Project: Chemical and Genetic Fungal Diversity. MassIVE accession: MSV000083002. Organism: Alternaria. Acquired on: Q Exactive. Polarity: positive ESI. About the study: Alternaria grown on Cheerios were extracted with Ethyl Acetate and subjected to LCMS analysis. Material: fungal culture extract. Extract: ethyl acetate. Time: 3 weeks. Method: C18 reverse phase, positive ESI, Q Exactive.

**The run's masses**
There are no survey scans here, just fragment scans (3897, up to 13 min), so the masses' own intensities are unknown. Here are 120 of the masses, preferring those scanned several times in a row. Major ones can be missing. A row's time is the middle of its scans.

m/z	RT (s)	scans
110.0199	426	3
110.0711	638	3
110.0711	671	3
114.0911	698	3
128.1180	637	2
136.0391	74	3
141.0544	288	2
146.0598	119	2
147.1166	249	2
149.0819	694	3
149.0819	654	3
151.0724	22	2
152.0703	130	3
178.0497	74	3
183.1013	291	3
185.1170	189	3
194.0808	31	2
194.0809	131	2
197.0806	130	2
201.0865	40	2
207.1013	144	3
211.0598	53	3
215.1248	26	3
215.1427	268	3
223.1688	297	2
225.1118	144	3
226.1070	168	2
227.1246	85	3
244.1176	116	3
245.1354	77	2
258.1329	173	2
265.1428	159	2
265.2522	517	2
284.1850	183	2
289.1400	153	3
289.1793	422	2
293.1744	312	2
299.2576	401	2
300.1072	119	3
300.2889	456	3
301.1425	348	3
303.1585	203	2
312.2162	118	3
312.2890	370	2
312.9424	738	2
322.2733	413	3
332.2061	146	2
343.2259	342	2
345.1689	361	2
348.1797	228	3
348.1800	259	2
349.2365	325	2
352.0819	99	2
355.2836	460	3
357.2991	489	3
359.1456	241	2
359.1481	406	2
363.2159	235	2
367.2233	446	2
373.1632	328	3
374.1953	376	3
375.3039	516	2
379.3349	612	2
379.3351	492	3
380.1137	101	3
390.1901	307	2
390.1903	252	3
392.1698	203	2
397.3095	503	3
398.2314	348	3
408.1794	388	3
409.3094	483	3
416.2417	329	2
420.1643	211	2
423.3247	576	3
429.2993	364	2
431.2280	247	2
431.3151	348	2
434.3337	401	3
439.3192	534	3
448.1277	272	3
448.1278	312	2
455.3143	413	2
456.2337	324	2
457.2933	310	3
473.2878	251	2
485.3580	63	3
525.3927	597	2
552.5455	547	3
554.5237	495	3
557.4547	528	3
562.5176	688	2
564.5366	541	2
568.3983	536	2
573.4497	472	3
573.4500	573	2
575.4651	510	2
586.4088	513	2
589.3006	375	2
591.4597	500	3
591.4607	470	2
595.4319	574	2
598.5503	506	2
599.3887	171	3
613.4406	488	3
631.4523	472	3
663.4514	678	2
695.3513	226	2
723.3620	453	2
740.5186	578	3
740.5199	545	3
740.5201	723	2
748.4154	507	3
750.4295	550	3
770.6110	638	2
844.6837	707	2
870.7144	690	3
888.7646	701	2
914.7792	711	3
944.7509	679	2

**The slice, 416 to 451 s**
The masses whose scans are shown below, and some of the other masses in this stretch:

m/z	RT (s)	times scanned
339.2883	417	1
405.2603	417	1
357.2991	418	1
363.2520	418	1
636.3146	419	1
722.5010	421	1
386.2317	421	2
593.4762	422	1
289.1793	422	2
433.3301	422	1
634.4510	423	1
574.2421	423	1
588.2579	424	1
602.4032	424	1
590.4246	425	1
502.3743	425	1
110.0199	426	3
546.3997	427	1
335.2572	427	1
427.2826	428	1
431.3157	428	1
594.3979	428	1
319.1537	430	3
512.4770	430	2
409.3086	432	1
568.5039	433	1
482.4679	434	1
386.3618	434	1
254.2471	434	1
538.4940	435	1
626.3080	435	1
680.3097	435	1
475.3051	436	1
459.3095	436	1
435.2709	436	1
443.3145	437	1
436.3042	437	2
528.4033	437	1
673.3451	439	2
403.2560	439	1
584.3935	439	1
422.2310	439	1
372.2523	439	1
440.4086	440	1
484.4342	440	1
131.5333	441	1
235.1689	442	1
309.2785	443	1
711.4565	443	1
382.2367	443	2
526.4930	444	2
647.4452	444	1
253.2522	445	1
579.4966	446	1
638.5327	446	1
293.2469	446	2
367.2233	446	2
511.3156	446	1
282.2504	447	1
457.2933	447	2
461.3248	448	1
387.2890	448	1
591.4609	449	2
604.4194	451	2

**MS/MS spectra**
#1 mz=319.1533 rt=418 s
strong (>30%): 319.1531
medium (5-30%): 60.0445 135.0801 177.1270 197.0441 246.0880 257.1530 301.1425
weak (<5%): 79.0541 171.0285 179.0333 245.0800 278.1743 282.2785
C18H23O5+; most likely C18H22O5 as [M+H]+. No structure assigned. Estimated probability 0.81.
Fragment ions: 79.0541 C6H7+ | 135.0801 C9H11O+ | 171.0285 C7H7O5+ | 177.1270 C12H17O+ | 179.0333 C9H7O4+ | 197.0441 C9H9O5+ | 245.0800 C14H13O4+ loss of C4H10O | 246.0880 C14H14O4+• | 257.1530 C17H21O2+ loss of CH2O3 | 301.1425 C18H21O4+ loss of H2O | 319.1531 C18H23O5+ (precursor)

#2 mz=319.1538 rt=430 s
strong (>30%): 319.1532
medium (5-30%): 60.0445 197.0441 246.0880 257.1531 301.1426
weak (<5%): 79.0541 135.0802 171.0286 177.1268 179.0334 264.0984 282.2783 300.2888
C18H23O5+; most likely C18H22O5 as [M+H]+. No structure assigned. Estimated probability 0.82.
Fragment ions: 79.0541 C6H7+ | 135.0802 C9H11O+ | 171.0286 C7H7O5+ | 177.1268 C12H17O+ | 179.0334 C9H7O4+ | 197.0441 C9H9O5+ | 246.0880 C14H14O4+• | 257.1531 C17H21O2+ loss of CH2O3 | 264.0984 C14H16O5+• | 301.1426 C18H21O4+ loss of H2O | 319.1532 C18H23O5+ (precursor)

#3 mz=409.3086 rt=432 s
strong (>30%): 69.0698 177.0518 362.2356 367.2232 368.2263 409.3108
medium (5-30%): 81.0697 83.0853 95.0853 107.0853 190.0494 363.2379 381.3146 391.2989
Tentative composition C28H41O2+. Estimated probability 0.81.
Fragment ions: 69.0698 C5H9+ | 81.0697 C6H9+ | 83.0853 C6H11+ | 95.0853 C7H11+ | 107.0853 C8H11+ | 381.3146 C27H41O+ loss of CO | 391.2989 C28H39O+ loss of H2O | 409.3108 C28H41O2+ (precursor)

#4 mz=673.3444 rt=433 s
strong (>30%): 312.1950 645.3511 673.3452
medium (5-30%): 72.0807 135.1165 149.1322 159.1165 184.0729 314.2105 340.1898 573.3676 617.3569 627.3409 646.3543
Losses from the precursor: CO to 645.3511, CH2O2 to 627.3409. Small ions: 159.1165 C12H15+, 149.1322 C11H17+, 135.1165 C10H15+, 72.0807 C4H10N+. Formula candidates: C37H50N2NaO8+ 0.12. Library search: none.

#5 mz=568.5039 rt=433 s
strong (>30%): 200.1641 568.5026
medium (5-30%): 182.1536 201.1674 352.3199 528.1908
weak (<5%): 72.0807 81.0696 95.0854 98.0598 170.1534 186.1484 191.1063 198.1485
Formula candidates: C33H66N3O4+ 0.30. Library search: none.

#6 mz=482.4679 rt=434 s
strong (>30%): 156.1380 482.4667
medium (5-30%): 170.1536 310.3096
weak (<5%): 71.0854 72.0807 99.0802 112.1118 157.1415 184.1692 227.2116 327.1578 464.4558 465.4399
Tentative composition C29H60N3O2+. Estimated probability 0.52.
Fragment ions: 156.1380 C9H18NO+ | 170.1536 C10H20NO+ | 310.3096 C20H40NO+ | 482.4667 C29H60N3O2+ (precursor)

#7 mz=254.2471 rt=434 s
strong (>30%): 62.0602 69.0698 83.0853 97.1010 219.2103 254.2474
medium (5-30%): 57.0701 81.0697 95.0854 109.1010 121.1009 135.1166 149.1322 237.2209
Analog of FA 18:1 amide; mass difference -28.0313, -C2H4. So [M+H]+ of C16H31NO. Probably C2H4 fewer (chain two carbons shorter); the site is not known.
Fragment ions: 57.0701 C4H9+ | 69.0698 C5H9+ | 81.0697 C6H9+ | 83.0853 C6H11+ | 95.0854 C7H11+ | 97.1010 C7H13+ | 109.1010 C8H13+ | 135.1166 C10H15+ | 219.2103 C16H27+ loss of H2O + NH3 | 237.2209 C16H29O+ loss of NH3 | 254.2474 C16H32NO+ (precursor)

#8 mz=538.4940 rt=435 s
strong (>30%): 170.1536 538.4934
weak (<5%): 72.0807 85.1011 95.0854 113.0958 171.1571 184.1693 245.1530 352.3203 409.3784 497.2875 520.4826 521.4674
C32H64N3O3+; most likely C32H63N3O3 as [M+H]+. No structure assigned. Estimated probability 0.83.
Fragment ions: 113.0958 C7H13O+ | 170.1536 C10H20NO+ | 352.3203 C22H42NO2+ | 538.4934 C32H64N3O3+ (precursor)

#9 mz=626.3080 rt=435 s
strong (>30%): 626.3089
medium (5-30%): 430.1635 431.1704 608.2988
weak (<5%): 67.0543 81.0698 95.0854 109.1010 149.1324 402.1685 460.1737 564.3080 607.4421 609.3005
Losses from the precursor: H2O to 608.2988. Small ions: 149.1324 C11H17+, 109.1010 C8H13+, 95.0854 C7H11+, 81.0698 C6H9+, 67.0543 C5H7+. Formula candidates: C36H45NNaO7+ 0.17. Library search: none.

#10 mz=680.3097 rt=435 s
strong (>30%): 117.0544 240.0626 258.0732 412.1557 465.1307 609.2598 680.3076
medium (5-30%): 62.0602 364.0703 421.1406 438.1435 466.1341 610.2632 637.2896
Small ions: 117.0544 C5H9O3+, 62.0602 C2H8NO+. Formula: undetermined. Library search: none.

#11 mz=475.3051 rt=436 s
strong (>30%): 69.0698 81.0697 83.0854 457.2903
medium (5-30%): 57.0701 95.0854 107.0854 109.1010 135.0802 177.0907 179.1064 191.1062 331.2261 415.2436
Tentative composition C28H43O6+. Estimated probability 0.70.
Fragment ions: 57.0701 C4H9+ | 69.0698 C5H9+ | 81.0697 C6H9+ | 83.0854 C6H11+ | 95.0854 C7H11+ | 107.0854 C8H11+ | 109.1010 C8H13+ | 135.0802 C9H11O+ | 177.0907 C11H13O2+ | 179.1064 C11H15O2+ | 191.1062 C12H15O2+ | 331.2261 C21H31O3+
Ranked candidates for C28H42O6 [M+H]+: CC(C)C(C)C=CC(C)C1CCC2(O)C(=CC(=O)OC3(C)CCC(O)CC3=O)C(=O)CCC12C (in silico): 0.11 | none of these: 0.89

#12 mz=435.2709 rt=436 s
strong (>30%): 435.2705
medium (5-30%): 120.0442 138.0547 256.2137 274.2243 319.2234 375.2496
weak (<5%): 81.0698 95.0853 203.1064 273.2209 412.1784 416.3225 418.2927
Tentative composition C23H40NaO6+. This scan alone may not settle the call.

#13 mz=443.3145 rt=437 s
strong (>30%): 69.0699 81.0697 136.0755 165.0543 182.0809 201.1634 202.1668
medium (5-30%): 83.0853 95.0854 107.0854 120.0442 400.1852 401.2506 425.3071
C28H43O4+; most likely C28H42O4 as [M+H]+. No structure assigned. This scan alone may not settle the call. Estimated probability 0.70.
Fragment ions: 69.0699 C5H9+ | 81.0697 C6H9+ | 83.0853 C6H11+ | 95.0854 C7H11+ | 107.0854 C8H11+ | 165.0543 C9H9O3+ | 201.1634 C15H21+

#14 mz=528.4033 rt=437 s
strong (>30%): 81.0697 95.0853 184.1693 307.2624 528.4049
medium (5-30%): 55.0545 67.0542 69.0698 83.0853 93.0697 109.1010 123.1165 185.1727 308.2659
Formula candidates: C33H54NO4+ 0.83. Under C33H54NO4+: peaks explained: 307.2624 C20H35O2+, 184.1693 C11H22NO+, 123.1165 C9H15+, 109.1010 C8H13+, 95.0853 C7H11+, 93.0697 C7H9+, 83.0853 C6H11+, 81.0697 C6H9+, 69.0698 C5H9+, 67.0542 C5H7+, 55.0545 C4H7+. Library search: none.

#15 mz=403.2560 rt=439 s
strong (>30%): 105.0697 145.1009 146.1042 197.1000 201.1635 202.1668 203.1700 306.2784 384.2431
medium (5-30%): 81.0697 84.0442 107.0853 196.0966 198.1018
Small ions: 145.1009 C11H13+, 107.0853 C8H11+, 105.0697 C8H9+, 84.0442 C4H6NO+, 81.0697 C6H9+. Formula: undetermined. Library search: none.

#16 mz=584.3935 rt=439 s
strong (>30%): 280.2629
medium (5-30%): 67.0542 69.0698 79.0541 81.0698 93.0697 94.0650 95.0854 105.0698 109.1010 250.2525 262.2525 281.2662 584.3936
Composition C35H54NO6+; not identified further. Estimated probability 0.98.
Fragment ions: 67.0542 C5H7+ | 69.0698 C5H9+ | 79.0541 C6H7+ | 81.0698 C6H9+ | 93.0697 C7H9+ | 94.0650 C6H8N+ | 95.0854 C7H11+ | 105.0698 C8H9+ | 109.1010 C8H13+ | 250.2525 C17H32N+ | 262.2525 C18H32N+ | 280.2629 C18H34NO+ | 584.3936 C35H54NO6+ (precursor)

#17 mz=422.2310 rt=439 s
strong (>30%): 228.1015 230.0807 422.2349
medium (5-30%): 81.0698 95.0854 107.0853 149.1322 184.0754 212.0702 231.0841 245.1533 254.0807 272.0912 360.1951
Formula candidates: C26H32NO4+ 0.72; C18H36N3O6S+ 0.11. If right, neutral C26H31NO4, [M+H]+. Under C26H32NO4+: assigned ions: 360.1951 C24H26NO2+, 272.0912 C15H14NO4+, 254.0807 C15H12NO3+, 245.1533 C16H21O2+, 230.0807 C13H12NO3+, 228.1015 C14H14NO2+, 212.0702 C13H10NO2+, 184.0754 C12H10NO+, 149.1322 C11H17+, 107.0853 C8H11+, 95.0854 C7H11+, 81.0698 C6H9+. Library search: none.

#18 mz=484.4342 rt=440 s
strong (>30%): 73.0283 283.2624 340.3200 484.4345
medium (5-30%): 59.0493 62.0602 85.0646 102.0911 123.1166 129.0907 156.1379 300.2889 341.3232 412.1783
Tentative composition C29H58NO4+. Estimated probability 0.88.
Fragment ions: 59.0493 C3H7O+ | 62.0602 C2H8NO+ | 73.0283 C3H5O2+ | 85.0646 C5H9O+ | 102.0911 C5H12NO+ | 123.1166 C9H15+ | 129.0907 C7H13O2+ | 156.1379 C9H18NO+ | 283.2624 C18H35O2+ | 300.2889 C18H38NO2+ | 340.3200 C21H42NO2+ | 484.4345 C29H58NO4+ (precursor)

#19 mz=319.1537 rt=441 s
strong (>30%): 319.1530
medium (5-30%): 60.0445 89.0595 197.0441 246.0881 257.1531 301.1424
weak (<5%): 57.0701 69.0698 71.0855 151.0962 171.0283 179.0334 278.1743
C18H23O5+; most likely C18H22O5 as [M+H]+. No structure assigned. Estimated probability 0.80.
Fragment ions: 57.0701 C4H9+ | 69.0698 C5H9+ | 71.0855 C5H11+ | 151.0962 C6H15O4+ | 171.0283 C7H7O5+ | 179.0334 C9H7O4+ | 197.0441 C9H9O5+ | 246.0881 C14H14O4+• | 257.1531 C17H21O2+ loss of CH2O3 | 301.1424 C18H21O4+ loss of H2O | 319.1530 C18H23O5+ (precursor)

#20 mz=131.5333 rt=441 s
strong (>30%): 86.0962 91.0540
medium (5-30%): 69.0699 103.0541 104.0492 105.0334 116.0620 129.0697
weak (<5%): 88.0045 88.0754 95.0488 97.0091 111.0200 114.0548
Formula: undetermined. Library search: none.

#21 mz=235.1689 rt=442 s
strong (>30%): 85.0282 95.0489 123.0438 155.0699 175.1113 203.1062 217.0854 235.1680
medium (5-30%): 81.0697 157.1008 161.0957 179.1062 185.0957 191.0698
Tentative composition C15H23O2+. Estimated probability 0.78.
Fragment ions: 81.0697 C6H9+ | 85.0282 C4H5O2+ | 95.0489 C6H7O+ | 123.0438 C7H7O2+ | 157.1008 C12H13+ | 161.0957 C11H13O+ loss of C4H10O | 175.1113 C12H15O+ loss of C3H8O | 179.1062 C11H15O2+ loss of C4H8 | 235.1680 C15H23O2+ (precursor)
Ranked candidates for C15H22O2 [M+H]+: 3,5-Ditert-butyl-4-hydroxybenzaldehyde, CC(C)(C)c1cc(C=O)cc(C(C)(C)C)c1O: 0.23 | 3,5-Di-tert-butylsalicylaldehyde, CC(C)(C)c1cc(C=O)c(O)c(C(C)(C)C)c1: 0.17 | none of these: 0.60

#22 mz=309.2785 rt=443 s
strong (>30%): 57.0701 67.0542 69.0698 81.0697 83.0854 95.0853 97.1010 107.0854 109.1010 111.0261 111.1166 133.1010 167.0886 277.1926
Composition C20H37O2+; not identified further. Estimated probability 1.00. Class: Fatty Acyls.
Fragment ions: 57.0701 C4H9+ | 67.0542 C5H7+ | 69.0698 C5H9+ | 81.0697 C6H9+ | 83.0854 C6H11+ | 95.0853 C7H11+ | 97.1010 C7H13+ | 107.0854 C8H11+ | 109.1010 C8H13+ | 111.1166 C8H15+

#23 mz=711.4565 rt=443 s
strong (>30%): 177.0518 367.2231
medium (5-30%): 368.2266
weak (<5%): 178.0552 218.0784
Tentative composition C44H64NaO6+. Estimated probability 0.72. Class: Prenol lipids.
Fragment ions: 177.0518 C8H10NaO3+ | 367.2231 C22H32NaO3+

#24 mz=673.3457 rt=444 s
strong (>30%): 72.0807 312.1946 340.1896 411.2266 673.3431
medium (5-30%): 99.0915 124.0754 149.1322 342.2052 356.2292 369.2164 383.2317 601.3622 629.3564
Losses from the precursor: CO2 to 629.3564. Small ions: 149.1322 C11H17+, 124.0754 C7H10NO+, 99.0915 C5H11N2+, 72.0807 C4H10N+. Formula: undetermined. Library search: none.

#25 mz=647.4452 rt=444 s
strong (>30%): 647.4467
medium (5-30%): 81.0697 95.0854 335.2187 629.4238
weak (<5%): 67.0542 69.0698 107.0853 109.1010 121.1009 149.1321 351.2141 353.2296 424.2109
Tentative composition C36H64NaO8+. This scan alone may not settle the call. Estimated probability 0.62.
Fragment ions: 67.0542 C5H7+ | 69.0698 C5H9+ | 81.0697 C6H9+ | 95.0854 C7H11+ | 107.0853 C8H11+ | 109.1010 C8H13+ | 149.1321 C11H17+ | 335.2187 C18H32NaO4+ | 351.2141 C18H32NaO5+ | 353.2296 C18H34NaO5+ | 647.4467 C36H64NaO8+ (precursor)

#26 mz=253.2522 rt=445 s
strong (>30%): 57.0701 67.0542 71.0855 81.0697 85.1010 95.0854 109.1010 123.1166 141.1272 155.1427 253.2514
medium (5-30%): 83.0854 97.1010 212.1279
Composition C17H33O+; not identified further. Estimated probability 1.00.
Fragment ions: 57.0701 C4H9+ | 67.0542 C5H7+ | 71.0855 C5H11+ | 81.0697 C6H9+ | 83.0854 C6H11+ | 85.1010 C6H13+ | 95.0854 C7H11+ | 97.1010 C7H13+ | 109.1010 C8H13+ | 123.1166 C9H15+ | 141.1272 C9H17O+ | 155.1427 C10H19O+ loss of C7H14 | 253.2514 C17H33O+ (precursor)

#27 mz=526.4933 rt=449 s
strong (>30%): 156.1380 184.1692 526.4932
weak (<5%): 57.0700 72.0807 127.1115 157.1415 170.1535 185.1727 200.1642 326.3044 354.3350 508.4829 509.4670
Tentative composition C31H64N3O3+. This scan alone may not settle the call. Estimated probability 0.68.
Fragment ions: 127.1115 C8H15O+ | 156.1380 C9H18NO+ | 170.1535 C10H20NO+ | 184.1692 C11H22NO+ | 200.1642 C11H22NO2+ | 326.3044 C20H40NO2+ | 509.4670 C31H61N2O3+ loss of NH3 | 526.4932 C31H64N3O3+ (precursor)

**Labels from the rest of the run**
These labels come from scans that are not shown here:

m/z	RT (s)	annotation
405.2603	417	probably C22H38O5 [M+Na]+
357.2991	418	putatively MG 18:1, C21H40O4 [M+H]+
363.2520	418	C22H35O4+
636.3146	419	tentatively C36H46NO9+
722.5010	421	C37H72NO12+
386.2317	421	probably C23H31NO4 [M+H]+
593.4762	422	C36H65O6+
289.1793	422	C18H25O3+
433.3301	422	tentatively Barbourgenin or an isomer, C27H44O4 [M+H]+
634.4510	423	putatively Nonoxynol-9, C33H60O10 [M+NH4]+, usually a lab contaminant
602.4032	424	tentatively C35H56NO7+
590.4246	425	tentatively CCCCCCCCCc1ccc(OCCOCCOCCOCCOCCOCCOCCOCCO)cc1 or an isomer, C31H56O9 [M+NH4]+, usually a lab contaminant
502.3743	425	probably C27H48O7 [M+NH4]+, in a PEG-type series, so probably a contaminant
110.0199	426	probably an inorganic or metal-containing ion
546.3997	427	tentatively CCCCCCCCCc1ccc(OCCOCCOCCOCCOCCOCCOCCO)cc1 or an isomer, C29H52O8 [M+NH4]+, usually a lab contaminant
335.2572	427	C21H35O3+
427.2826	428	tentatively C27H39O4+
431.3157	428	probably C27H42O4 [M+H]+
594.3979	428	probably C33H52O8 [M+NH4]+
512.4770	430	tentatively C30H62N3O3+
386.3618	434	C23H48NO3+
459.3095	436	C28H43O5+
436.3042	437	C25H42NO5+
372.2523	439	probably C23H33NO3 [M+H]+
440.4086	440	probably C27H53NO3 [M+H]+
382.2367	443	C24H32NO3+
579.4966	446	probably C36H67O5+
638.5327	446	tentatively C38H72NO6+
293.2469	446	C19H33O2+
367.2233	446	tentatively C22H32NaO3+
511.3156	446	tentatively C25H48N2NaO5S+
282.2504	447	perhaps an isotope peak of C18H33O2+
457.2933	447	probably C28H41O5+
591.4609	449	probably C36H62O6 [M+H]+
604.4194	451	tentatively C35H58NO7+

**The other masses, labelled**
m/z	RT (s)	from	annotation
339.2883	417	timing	probably [M+H-H2O]+ of the molecule that gives 357.2991 (putatively MG 18:1)
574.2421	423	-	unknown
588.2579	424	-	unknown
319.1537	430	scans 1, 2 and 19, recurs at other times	probably C18H22O5 [M+H]+ (perhaps background, or a peak's tail)
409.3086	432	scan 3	tentatively C28H41O2+
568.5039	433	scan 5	unknown
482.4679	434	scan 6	tentatively C29H60N3O2+
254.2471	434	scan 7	probably C16H31NO [M+H]+
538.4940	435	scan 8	probably C32H63N3O3 [M+H]+
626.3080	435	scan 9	unknown
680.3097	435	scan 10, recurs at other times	unknown (perhaps background, or a peak's tail)
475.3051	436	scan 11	tentatively C28H43O6+
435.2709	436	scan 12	tentatively C23H40NaO6+
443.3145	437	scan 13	probably C28H42O4 [M+H]+
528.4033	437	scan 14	unknown
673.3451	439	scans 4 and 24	unknown
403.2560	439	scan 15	unknown
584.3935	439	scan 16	C35H54NO6+
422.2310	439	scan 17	unknown
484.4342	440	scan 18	tentatively C29H58NO4+
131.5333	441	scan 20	unknown
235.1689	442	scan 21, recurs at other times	tentatively C15H23O2+ (perhaps background, or a peak's tail)
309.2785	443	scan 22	C20H37O2+
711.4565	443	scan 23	tentatively C44H64NaO6+
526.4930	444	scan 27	tentatively C31H64N3O3+
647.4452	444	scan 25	tentatively C36H64NaO8+
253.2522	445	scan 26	C17H33O+
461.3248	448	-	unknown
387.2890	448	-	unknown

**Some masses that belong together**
- At 418 s, 2 masses probably come from one molecule, putatively MG 18:1 (C21H40O4): 357.2991 [M+H]+ and 339.2883 [M+H-H2O]+.